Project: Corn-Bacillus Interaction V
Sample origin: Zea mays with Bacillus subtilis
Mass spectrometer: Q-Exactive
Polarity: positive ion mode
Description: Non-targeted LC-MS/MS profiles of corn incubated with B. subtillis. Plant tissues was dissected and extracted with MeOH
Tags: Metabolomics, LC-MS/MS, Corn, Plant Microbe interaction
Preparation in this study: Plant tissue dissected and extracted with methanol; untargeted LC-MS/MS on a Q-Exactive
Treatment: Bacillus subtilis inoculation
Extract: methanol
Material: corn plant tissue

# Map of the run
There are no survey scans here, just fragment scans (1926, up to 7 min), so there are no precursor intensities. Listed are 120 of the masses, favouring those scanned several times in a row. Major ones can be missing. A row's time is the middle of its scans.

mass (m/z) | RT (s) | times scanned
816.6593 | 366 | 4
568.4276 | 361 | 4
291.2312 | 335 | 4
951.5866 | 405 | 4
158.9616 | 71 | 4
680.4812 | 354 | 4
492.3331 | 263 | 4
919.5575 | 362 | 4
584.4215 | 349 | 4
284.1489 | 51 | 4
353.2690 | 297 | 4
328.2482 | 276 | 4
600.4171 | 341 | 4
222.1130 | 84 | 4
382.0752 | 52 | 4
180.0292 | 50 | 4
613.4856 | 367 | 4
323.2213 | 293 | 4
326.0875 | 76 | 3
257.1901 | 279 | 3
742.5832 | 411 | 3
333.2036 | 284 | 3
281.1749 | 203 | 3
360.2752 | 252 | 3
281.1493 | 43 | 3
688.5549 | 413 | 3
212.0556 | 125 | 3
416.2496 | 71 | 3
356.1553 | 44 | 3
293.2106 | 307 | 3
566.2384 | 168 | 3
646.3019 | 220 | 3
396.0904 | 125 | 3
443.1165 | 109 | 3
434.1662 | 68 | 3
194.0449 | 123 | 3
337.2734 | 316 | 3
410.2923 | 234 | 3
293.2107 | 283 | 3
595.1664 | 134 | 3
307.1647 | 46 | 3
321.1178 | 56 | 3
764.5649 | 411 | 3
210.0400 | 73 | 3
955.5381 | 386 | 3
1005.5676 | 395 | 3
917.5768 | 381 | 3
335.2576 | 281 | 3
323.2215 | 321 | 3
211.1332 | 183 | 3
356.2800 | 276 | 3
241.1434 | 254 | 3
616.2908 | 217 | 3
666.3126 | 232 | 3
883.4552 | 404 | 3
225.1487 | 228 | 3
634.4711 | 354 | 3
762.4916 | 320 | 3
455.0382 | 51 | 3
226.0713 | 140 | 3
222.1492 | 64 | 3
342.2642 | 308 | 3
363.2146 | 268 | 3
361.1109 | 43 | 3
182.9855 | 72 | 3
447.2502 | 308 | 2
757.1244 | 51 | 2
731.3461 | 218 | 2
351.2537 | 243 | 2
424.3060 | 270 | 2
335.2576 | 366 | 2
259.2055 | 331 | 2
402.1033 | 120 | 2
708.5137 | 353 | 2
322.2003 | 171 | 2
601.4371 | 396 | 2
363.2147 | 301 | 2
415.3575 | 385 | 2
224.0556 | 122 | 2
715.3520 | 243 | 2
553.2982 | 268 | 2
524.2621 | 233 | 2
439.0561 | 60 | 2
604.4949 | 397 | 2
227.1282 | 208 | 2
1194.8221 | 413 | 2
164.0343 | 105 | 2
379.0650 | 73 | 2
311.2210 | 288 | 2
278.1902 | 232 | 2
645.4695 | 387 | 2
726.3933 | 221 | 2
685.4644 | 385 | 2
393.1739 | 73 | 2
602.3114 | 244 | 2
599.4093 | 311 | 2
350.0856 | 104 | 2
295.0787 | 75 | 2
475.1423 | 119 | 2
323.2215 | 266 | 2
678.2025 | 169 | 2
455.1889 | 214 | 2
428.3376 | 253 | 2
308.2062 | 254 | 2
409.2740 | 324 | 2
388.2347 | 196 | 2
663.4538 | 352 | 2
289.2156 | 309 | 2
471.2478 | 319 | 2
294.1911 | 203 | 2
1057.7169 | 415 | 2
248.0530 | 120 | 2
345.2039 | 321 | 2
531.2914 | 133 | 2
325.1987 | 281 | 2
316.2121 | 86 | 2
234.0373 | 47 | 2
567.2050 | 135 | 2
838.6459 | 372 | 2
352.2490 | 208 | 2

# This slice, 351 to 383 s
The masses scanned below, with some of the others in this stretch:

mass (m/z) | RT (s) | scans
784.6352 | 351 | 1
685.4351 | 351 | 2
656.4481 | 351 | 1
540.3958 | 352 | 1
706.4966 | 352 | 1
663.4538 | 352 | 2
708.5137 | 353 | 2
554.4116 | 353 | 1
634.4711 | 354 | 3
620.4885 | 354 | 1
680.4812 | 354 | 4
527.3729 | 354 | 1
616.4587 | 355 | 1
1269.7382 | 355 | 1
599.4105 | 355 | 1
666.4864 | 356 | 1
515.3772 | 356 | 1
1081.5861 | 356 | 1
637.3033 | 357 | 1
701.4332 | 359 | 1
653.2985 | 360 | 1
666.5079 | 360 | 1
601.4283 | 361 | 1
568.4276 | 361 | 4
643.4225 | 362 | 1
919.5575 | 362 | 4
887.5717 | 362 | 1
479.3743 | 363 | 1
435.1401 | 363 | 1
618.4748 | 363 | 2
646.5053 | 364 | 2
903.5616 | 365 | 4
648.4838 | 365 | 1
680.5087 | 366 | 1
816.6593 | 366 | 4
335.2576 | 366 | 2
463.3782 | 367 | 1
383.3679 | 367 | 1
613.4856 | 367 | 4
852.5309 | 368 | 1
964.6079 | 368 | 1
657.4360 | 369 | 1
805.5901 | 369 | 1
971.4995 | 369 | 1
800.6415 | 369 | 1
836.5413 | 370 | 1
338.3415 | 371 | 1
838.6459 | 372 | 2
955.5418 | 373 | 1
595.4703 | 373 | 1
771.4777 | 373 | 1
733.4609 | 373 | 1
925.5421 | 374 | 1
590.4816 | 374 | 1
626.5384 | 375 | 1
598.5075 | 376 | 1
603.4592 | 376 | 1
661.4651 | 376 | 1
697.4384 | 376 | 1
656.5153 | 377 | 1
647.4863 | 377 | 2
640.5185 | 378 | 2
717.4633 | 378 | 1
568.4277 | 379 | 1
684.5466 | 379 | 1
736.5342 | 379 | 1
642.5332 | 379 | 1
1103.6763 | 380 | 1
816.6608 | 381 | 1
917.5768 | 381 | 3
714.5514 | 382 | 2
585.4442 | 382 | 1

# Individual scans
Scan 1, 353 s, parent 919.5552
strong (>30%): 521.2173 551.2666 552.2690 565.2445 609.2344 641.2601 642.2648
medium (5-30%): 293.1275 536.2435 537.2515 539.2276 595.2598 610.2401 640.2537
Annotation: Ion formula probably C55H75N4O8+. Confidence 0.59.
Annotated peaks: 293.1275: C18H17N2O2+ | 536.2435: C34H34NO5+ | 539.2276: C31H31N4O5+ | 565.2445: C33H33N4O5+ | 595.2598: C36H37NO7+• | 609.2344: C34H33N4O7+ | 610.2401: C36H36NO8+ | 640.2537: C35H36N4O8+• | 641.2601: C35H37N4O8+

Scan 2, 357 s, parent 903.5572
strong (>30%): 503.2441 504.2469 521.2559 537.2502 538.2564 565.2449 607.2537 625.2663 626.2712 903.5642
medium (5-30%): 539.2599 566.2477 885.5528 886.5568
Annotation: Tentatively C=Cc1c(C)c2cc3nc(c4c5nc(cc6[nH]c(cc1[nH]2)c(C)c6CC)C(C)=C5C(=O)OC4(O)C(=O)OC)C(CCC(=O)OCC=C(C)CCCC(C)CCCC(C)CCCC(C)C)C3C or a related isomer (C55H74N4O7, [M+H]+). Confidence 0.54. Likely class: Tetrapyrroles and derivatives. This scan alone may not settle the call.
Annotated peaks: 537.2502: C32H33N4O4+ | 565.2449: C33H33N4O5+ | 607.2537: C35H35N4O6+ | 625.2663: C35H37N4O7+ | 885.5528: C55H73N4O6+ (loss of H2O) | 886.5568: C55H74N4O6+• | 903.5642: C55H75N4O7+ (precursor)

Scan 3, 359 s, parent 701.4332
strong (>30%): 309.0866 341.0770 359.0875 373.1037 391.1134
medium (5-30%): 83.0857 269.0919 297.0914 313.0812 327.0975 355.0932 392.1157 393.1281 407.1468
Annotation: Fragments with one fitting formula: 83.0857 C6H11+. No confident formula. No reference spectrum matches.

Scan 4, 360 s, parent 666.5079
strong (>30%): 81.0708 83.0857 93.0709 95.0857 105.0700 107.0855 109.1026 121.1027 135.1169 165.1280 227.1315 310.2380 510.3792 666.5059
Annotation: Ion formula probably C42H68NO5+.

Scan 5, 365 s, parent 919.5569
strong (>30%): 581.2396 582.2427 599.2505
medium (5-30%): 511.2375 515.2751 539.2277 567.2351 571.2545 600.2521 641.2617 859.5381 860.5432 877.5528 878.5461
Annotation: Ion C55H75N4O8+, likely [M+H]+ of C55H74N4O8; structure open. This scan alone may not settle the call. Confidence 0.71.
Annotated peaks: 511.2375: C35H31N2O2+ | 515.2751: C28H39N2O7+ | 539.2277: C31H31N4O5+ | 567.2351: C35H35O7+ | 571.2545: C32H35N4O6+ | 581.2396: C33H33N4O6+ | 599.2505: C33H35N4O7+ | 641.2617: C35H37N4O8+ | 859.5381: C53H71N4O6+ (loss of C2H4O2) | 877.5528: C53H73N4O7+ (loss of C2H2O) | 878.5461: C54H74N2O8+•

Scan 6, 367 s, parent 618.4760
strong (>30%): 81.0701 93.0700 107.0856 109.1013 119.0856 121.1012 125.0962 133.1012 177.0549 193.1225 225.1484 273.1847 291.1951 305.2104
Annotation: Fragments with one fitting formula: 119.0856 C9H11+, 109.1013 C8H13+, 107.0856 C8H11+, 93.0700 C7H9+, 81.0701 C6H9+. Candidate ion formulas, none certain: C37H64NO6+ 0.16; C34H68NO6S+ 0.14. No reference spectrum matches.

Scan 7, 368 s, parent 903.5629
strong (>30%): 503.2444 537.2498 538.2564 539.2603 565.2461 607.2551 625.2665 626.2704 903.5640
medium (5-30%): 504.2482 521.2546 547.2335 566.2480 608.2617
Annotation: Ion formula probably C55H75N4O7+. This spectrum alone may not be enough to confirm it. Confidence 0.51.
Candidates for C55H74N4O7 [M+H]+, with the chance of each: C=Cc1c(C)c2cc3nc(c4c5nc(cc6[nH]c(cc1[nH]2)c(C)c6CC)C(C)=C5C(=O)OC4(O)C(=O)OC)C(CCC(=O)OCC=C(C)CCCC(C)CCCC(C)CCCC(C)C)C3C 11% | C=Cc1c(C)c2cc3nc(c4c5[nH]c(cc6nc(cc1[nH]2)C(CO)=C6CC)c(C)c5C(=O)C4(O)C(=O)OC)C(CCC(=O)OCC=C(C)CCCC(C)CCCC(C)CCCC(C)C)C3C (in silico) 3% | other 86%
Annotated peaks: 537.2498: C32H33N4O4+ | 547.2335: C33H31N4O4+ | 565.2461: C33H33N4O5+ | 607.2551: C35H35N4O6+ | 608.2617: C37H38NO7+ | 625.2665: C35H37N4O7+ | 903.5640: C55H75N4O7+ (precursor)

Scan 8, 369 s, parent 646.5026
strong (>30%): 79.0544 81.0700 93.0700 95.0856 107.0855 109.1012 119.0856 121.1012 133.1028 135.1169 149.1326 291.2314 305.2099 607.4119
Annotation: Ion formula probably C37H69NNaO6+. Another ion of the same compound would help confirm this. Confidence 0.58.
Annotated peaks: 79.0544: C6H7+ | 81.0700: C6H9+ | 93.0700: C7H9+ | 95.0856: C7H11+ | 107.0855: C8H11+ | 109.1012: C8H13+ | 119.0856: C9H11+ | 135.1169: C10H15+ | 149.1326: C11H17+ | 291.2314: C19H31O2+

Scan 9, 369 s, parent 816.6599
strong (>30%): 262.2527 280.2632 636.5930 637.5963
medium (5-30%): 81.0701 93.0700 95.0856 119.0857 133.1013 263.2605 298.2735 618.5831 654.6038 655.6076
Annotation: Ion C46H90NO10+, likely [M+H]+ of C46H89NO10; structure open. Confidence 0.85.
Annotated peaks: 81.0701: C6H9+ | 93.0700: C7H9+ | 95.0856: C7H11+ | 119.0857: C9H11+ | 262.2527: C18H32N+ | 280.2632: C18H34NO+ | 298.2735: C18H36NO2+ | 618.5831: C40H76NO3+ | 636.5930: C40H78NO4+ | 654.6038: C40H80NO5+

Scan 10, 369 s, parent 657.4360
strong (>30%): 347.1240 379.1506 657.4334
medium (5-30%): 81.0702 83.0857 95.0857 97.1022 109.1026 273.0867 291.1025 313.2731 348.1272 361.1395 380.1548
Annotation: Fragments with one fitting formula: 95.0857 C7H11+, 83.0857 C6H11+, 81.0702 C6H9+. No confident formula. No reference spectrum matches.

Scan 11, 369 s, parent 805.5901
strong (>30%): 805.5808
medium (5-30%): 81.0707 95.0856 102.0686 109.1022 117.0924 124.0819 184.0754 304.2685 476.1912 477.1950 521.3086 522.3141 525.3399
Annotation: Fragments with one fitting formula: 95.0856 C7H11+, 81.0707 C6H9+. No confident formula. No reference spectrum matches.

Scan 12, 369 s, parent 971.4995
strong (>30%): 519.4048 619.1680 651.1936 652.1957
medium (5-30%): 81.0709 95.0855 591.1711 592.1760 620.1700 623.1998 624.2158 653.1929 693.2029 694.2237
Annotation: Fragments with one fitting formula: 95.0855 C7H11+, 81.0709 C6H9+. No confident formula. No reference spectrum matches.

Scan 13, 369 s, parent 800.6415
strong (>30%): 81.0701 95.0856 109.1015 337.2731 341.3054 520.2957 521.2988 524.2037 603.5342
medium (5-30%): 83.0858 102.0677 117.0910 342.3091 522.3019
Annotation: Fragments with one fitting formula: 109.1015 C8H13+, 95.0856 C7H11+, 83.0858 C6H11+, 81.0701 C6H9+. No confident formula. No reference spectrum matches.

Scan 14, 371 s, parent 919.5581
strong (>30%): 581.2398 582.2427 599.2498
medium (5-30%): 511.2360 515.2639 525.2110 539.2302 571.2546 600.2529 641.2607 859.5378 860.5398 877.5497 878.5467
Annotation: Ion formula probably C55H75N4O8+. This scan alone may not settle the call. Confidence 0.71.
Annotated peaks: 539.2302: C31H31N4O5+ | 571.2546: C32H35N4O6+ | 581.2398: C33H33N4O6+ | 599.2498: C33H35N4O7+ | 641.2607: C35H37N4O8+ | 859.5378: C53H71N4O6+ (loss of C2H4O2) | 860.5398: C53H72N4O6+• | 877.5497: C53H73N4O7+ (loss of C2H2O)

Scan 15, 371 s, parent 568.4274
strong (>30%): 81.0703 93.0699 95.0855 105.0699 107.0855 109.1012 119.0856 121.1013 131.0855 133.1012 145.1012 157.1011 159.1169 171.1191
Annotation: Fragments with one fitting formula: 159.1169 C12H15+, 157.1011 C12H13+, 145.1012 C11H13+, 131.0855 C10H11+, 119.0856 C9H11+, 109.1012 C8H13+, 107.0855 C8H11+, 105.0699 C8H9+, 95.0855 C7H11+, 93.0699 C7H9+, 81.0703 C6H9+. No confident formula. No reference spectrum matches.

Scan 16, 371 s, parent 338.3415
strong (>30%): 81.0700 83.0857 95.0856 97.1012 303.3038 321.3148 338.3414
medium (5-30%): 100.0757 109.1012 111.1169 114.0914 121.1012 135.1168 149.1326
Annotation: Ion C22H44NO+, likely [M+H]+ of C22H43NO; structure open. Confidence 0.98. Likely class: Fatty Acyls.
Annotated peaks: 81.0700: C6H9+ | 83.0857: C6H11+ | 95.0856: C7H11+ | 97.1012: C7H13+ | 100.0757: C5H10NO+ | 109.1012: C8H13+ | 111.1169: C8H15+ | 114.0914: C6H12NO+ | 135.1168: C10H15+ | 149.1326: C11H17+ | 303.3038: C22H39+ (loss of H2O + NH3) | 321.3148: C22H41O+ (loss of NH3) | 338.3414: C22H44NO+ (precursor)

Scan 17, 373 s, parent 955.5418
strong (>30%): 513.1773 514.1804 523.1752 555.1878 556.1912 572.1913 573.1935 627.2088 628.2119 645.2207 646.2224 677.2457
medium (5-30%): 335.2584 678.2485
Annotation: No confident formula. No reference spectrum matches.

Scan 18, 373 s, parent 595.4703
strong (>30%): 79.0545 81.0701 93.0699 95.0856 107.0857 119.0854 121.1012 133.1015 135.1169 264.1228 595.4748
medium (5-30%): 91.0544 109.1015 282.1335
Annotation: The ion is C39H63O4+. Confidence 1.00. Likely class: Glycerolipids.
Annotated peaks: 79.0545: C6H7+ | 81.0701: C6H9+ | 91.0544: C7H7+ | 93.0699: C7H9+ | 95.0856: C7H11+ | 107.0857: C8H11+ | 109.1015: C8H13+ | 119.0854: C9H11+ | 135.1169: C10H15+ | 595.4748: C39H63O4+ (precursor)

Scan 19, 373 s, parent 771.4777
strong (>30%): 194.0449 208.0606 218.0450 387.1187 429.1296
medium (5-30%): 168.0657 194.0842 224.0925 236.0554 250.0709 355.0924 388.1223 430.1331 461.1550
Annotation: No confident formula. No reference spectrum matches.

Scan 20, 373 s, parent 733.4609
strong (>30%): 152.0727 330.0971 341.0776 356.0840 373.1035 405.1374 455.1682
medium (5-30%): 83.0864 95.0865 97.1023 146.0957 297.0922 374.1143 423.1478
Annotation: Fragments with one fitting formula: 146.0957 C10H12N+, 95.0865 C7H11+, 83.0864 C6H11+. No confident formula. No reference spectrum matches.

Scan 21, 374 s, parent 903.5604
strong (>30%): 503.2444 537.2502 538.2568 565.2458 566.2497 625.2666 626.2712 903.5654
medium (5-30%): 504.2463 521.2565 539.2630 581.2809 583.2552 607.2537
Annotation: Ion formula probably C55H75N4O7+. This scan alone may not settle the call. Confidence 0.62.
Annotated peaks: 537.2502: C32H33N4O4+ | 565.2458: C33H33N4O5+ | 566.2497: C33H34N4O5+• | 581.2809: C36H39NO6+• | 583.2552: C33H35N4O6+ | 607.2537: C35H35N4O6+ | 625.2666: C35H37N4O7+ | 903.5654: C55H75N4O7+ (precursor)

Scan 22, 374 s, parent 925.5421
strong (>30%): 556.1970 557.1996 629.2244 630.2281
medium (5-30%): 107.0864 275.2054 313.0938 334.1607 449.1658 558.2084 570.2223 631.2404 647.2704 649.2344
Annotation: Fragments with one fitting formula: 107.0864 C8H11+. No confident formula. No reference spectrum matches.

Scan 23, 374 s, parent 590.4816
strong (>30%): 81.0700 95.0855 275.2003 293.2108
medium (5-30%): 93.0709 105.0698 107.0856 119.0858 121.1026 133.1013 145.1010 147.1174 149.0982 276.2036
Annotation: Ion C36H64NO5+, likely [M+NH4]+ of C36H60O5; structure open. This scan alone may not settle the call. Confidence 0.77.
Annotated peaks: 81.0700: C6H9+ | 95.0855: C7H11+ | 105.0698: C8H9+ | 107.0856: C8H11+ | 119.0858: C9H11+ | 145.1010: C11H13+ | 147.1174: C11H15+ | 275.2003: C18H27O2+ | 293.2108: C18H29O3+

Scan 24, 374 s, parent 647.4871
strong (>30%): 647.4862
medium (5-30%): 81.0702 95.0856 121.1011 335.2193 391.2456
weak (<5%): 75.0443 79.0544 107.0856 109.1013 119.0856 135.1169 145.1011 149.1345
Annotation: Fragments with one fitting formula: 145.1011 C11H13+, 135.1169 C10H15+, 119.0856 C9H11+, 109.1013 C8H13+, 107.0856 C8H11+, 95.0856 C7H11+, 81.0702 C6H9+, 79.0544 C6H7+, 75.0443 C3H7O2+. No confident formula. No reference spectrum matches.

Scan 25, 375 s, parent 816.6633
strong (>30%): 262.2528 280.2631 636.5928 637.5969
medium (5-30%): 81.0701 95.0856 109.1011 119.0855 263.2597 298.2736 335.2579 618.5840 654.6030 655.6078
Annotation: Fragments with one fitting formula: 119.0855 C9H11+, 109.1011 C8H13+, 95.0856 C7H11+, 81.0701 C6H9+. No confident formula. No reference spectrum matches.

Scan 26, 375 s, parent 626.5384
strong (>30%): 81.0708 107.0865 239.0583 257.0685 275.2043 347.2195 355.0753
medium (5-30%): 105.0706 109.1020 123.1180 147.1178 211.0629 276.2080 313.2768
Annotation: Ion formula probably C37H72NO6+. This scan alone may not settle the call.

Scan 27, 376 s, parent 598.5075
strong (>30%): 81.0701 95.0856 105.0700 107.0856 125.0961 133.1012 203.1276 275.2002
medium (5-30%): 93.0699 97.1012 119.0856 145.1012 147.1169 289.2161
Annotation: Ion formula probably C35H68NO6+. Another ion of the same compound would help confirm this. Confidence 0.64.
Annotated peaks: 81.0701: C6H9+ | 93.0699: C7H9+ | 95.0856: C7H11+ | 97.1012: C7H13+ | 105.0700: C8H9+ | 107.0856: C8H11+ | 119.0856: C9H11+ | 125.0961: C8H13O+ | 145.1012: C11H13+ | 147.1169: C11H15+ | 203.1276: C10H19O4+ | 275.2002: C18H27O2+ | 289.2161: C19H29O2+

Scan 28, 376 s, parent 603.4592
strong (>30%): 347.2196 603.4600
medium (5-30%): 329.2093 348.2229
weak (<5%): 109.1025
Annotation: Ion C35H64NaO6+, likely [M+Na]+ of C35H64O6; structure open. This scan alone may not settle the call. Confidence 0.72.
Annotated peaks: 347.2196: C19H32NaO4+ | 603.4600: C35H64NaO6+ (precursor)

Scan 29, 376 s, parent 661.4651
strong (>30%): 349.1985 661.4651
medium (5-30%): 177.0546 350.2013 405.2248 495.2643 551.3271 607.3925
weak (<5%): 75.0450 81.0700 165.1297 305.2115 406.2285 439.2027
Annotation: Ion formula probably C37H66NaO8+. Confidence 0.68.
Candidates for C37H66O8 [M+Na]+, with the chance of each: CCCCCCCCCCCCCCCC(=O)OCC(O)COC(=O)CC=CCC1C(O)CC(O)C1C=CC(O)CCCCC 24% | CCCCCC(O)C=CC1C(O)CC(O)C1CC=CCC(=O)OCC(O)COC(=O)CCCCCCCCCCCCC(C)C 13% | other 63%
Annotated peaks: 75.0450: C3H7O2+ | 81.0700: C6H9+ | 177.0546: C10H9O3+ | 305.2115: C19H29O3+ | 349.1985: C18H30NaO5+ | 405.2248: C21H34NaO6+ | 661.4651: C37H66NaO8+ (precursor)

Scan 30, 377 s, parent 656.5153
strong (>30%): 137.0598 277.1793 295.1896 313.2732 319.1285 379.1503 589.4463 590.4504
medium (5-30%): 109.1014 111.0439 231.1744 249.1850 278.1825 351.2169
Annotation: Ion C37H70NO8+, likely [M+NH4]+ of C37H66O8; structure open. Confidence 0.80.
Annotated peaks: 109.1014: C8H13+ | 111.0439: C6H7O2+ | 137.0598: C8H9O2+ | 231.1744: C16H23O+ | 249.1850: C16H25O2+ | 277.1793: C17H25O3+ | 295.1896: C17H27O4+ | 313.2732: C19H37O3+ | 351.2169: C20H31O5+ | 589.4463: C36H61O6+

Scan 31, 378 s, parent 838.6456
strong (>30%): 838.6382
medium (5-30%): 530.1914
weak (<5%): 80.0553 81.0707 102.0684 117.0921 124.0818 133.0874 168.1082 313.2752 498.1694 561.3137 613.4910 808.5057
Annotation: Fragments with one fitting formula: 81.0707 C6H9+. No confident formula. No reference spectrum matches.

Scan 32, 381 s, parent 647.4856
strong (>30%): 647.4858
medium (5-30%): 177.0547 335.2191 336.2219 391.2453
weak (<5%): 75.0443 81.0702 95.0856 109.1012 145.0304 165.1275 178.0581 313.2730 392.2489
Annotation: Ion C37H68NaO7+, likely [M+Na]+ of C37H68O7; structure open. Confidence 0.74.
Annotated peaks: 75.0443: C3H7O2+ | 81.0702: C6H9+ | 95.0856: C7H11+ | 109.1012: C8H13+ | 165.1275: C11H17O+ | 177.0547: C10H9O3+ | 313.2730: C19H37O3+ | 335.2191: C18H32NaO4+ | 391.2453: C21H36NaO5+ | 647.4858: C37H68NaO7+ (precursor)

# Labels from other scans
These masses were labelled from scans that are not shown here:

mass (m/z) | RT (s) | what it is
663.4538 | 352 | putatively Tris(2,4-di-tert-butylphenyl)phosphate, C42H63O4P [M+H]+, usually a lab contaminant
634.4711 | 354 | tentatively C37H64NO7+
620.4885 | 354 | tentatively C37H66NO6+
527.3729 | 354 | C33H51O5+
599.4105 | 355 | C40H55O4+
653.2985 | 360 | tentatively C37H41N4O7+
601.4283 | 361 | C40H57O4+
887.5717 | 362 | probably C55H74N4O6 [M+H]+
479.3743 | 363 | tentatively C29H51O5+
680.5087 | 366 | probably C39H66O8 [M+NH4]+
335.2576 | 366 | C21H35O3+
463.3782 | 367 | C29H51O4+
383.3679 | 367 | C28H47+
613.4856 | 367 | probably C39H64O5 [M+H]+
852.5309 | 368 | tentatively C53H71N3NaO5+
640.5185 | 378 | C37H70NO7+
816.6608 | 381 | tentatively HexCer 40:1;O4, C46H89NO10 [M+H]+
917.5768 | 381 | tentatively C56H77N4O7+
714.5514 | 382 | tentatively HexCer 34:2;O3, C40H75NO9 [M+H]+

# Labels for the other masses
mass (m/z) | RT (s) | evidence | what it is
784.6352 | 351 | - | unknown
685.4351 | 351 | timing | probably [M+Na]+ of the molecule that gives 663.4538 (putatively Tris(2,4-di-tert-butylphenyl)phosphate), usually a lab contaminant
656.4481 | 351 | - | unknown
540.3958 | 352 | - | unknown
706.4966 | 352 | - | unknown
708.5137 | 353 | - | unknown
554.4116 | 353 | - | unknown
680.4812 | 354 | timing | probably [M+NH4]+ of the molecule that gives 663.4538 (putatively Tris(2,4-di-tert-butylphenyl)phosphate), usually a lab contaminant
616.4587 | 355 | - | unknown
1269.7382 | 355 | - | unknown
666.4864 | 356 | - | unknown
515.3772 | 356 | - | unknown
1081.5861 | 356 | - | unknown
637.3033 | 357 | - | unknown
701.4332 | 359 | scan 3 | unknown
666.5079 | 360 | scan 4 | tentatively C42H68NO5+
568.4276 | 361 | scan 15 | unknown
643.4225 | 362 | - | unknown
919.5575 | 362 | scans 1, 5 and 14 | probably C55H74N4O8 [M+H]+
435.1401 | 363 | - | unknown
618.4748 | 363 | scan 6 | unknown
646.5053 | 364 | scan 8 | tentatively C37H69NNaO6+
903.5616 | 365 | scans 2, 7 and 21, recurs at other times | tentatively C=Cc1c(C)c2cc3nc(c4c5nc(cc6[nH]c(cc1[nH]2)c(C)c6CC)C(C)=C5C(=O)OC4(O)C(=O)OC)C(CCC(=O)OCC=C(C)CCCC(C)CCCC(C)CCCC(C)C)C3C or an isomer, C55H74N4O7 [M+H]+ (perhaps background, or a peak's tail)
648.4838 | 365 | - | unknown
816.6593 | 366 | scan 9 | probably C46H89NO10 [M+H]+
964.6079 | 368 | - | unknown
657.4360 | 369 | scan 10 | unknown
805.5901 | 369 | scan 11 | unknown
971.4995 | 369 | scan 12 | unknown
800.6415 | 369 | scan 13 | unknown
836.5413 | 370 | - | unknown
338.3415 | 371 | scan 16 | probably C22H43NO [M+H]+
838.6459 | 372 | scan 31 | unknown
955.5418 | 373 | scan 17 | unknown
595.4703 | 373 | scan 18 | C39H63O4+
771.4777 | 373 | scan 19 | unknown
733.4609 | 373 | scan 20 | unknown
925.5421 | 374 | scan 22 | unknown
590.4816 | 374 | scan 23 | probably C36H60O5 [M+NH4]+
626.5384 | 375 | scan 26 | tentatively C37H72NO6+
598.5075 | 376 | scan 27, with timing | probably [M+NH4]+ of the molecule that gives 603.4592 (C35H64O6)
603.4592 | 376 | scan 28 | probably C35H64O6 [M+Na]+
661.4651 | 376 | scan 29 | tentatively C37H66NaO8+
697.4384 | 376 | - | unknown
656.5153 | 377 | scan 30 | probably C37H66O8 [M+NH4]+
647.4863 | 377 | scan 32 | probably C37H68O7 [M+Na]+
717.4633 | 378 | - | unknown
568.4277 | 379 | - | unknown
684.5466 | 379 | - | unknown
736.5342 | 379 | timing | probably [M+Na]+ of the molecule that gives 714.5514 (tentatively HexCer 34:2;O3)
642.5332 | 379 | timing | probably [M+NH4]+ of the molecule that gives 647.4863 (C37H68O7)
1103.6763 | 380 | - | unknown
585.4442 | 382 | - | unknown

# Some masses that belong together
- At 352 s, 3 masses probably come from one molecule, putatively Tris(2,4-di-tert-butylphenyl)phosphate (C42H63O4P), usually a lab contaminant: 663.4538 [M+H]+, 685.4351 [M+Na]+ and 680.4812 [M+NH4]+.
- At 376 s, 2 masses probably come from one molecule, C35H64O6: 603.4592 [M+Na]+ and 598.5075 [M+NH4]+.
- At 377 s, 2 masses probably come from one molecule, C37H68O7: 647.4863 [M+Na]+ and 642.5332 [M+NH4]+.
- At 382 s, 2 masses probably come from one molecule, tentatively HexCer 34:2;O3 (C40H75NO9): 714.5514 [M+H]+ and 736.5342 [M+Na]+.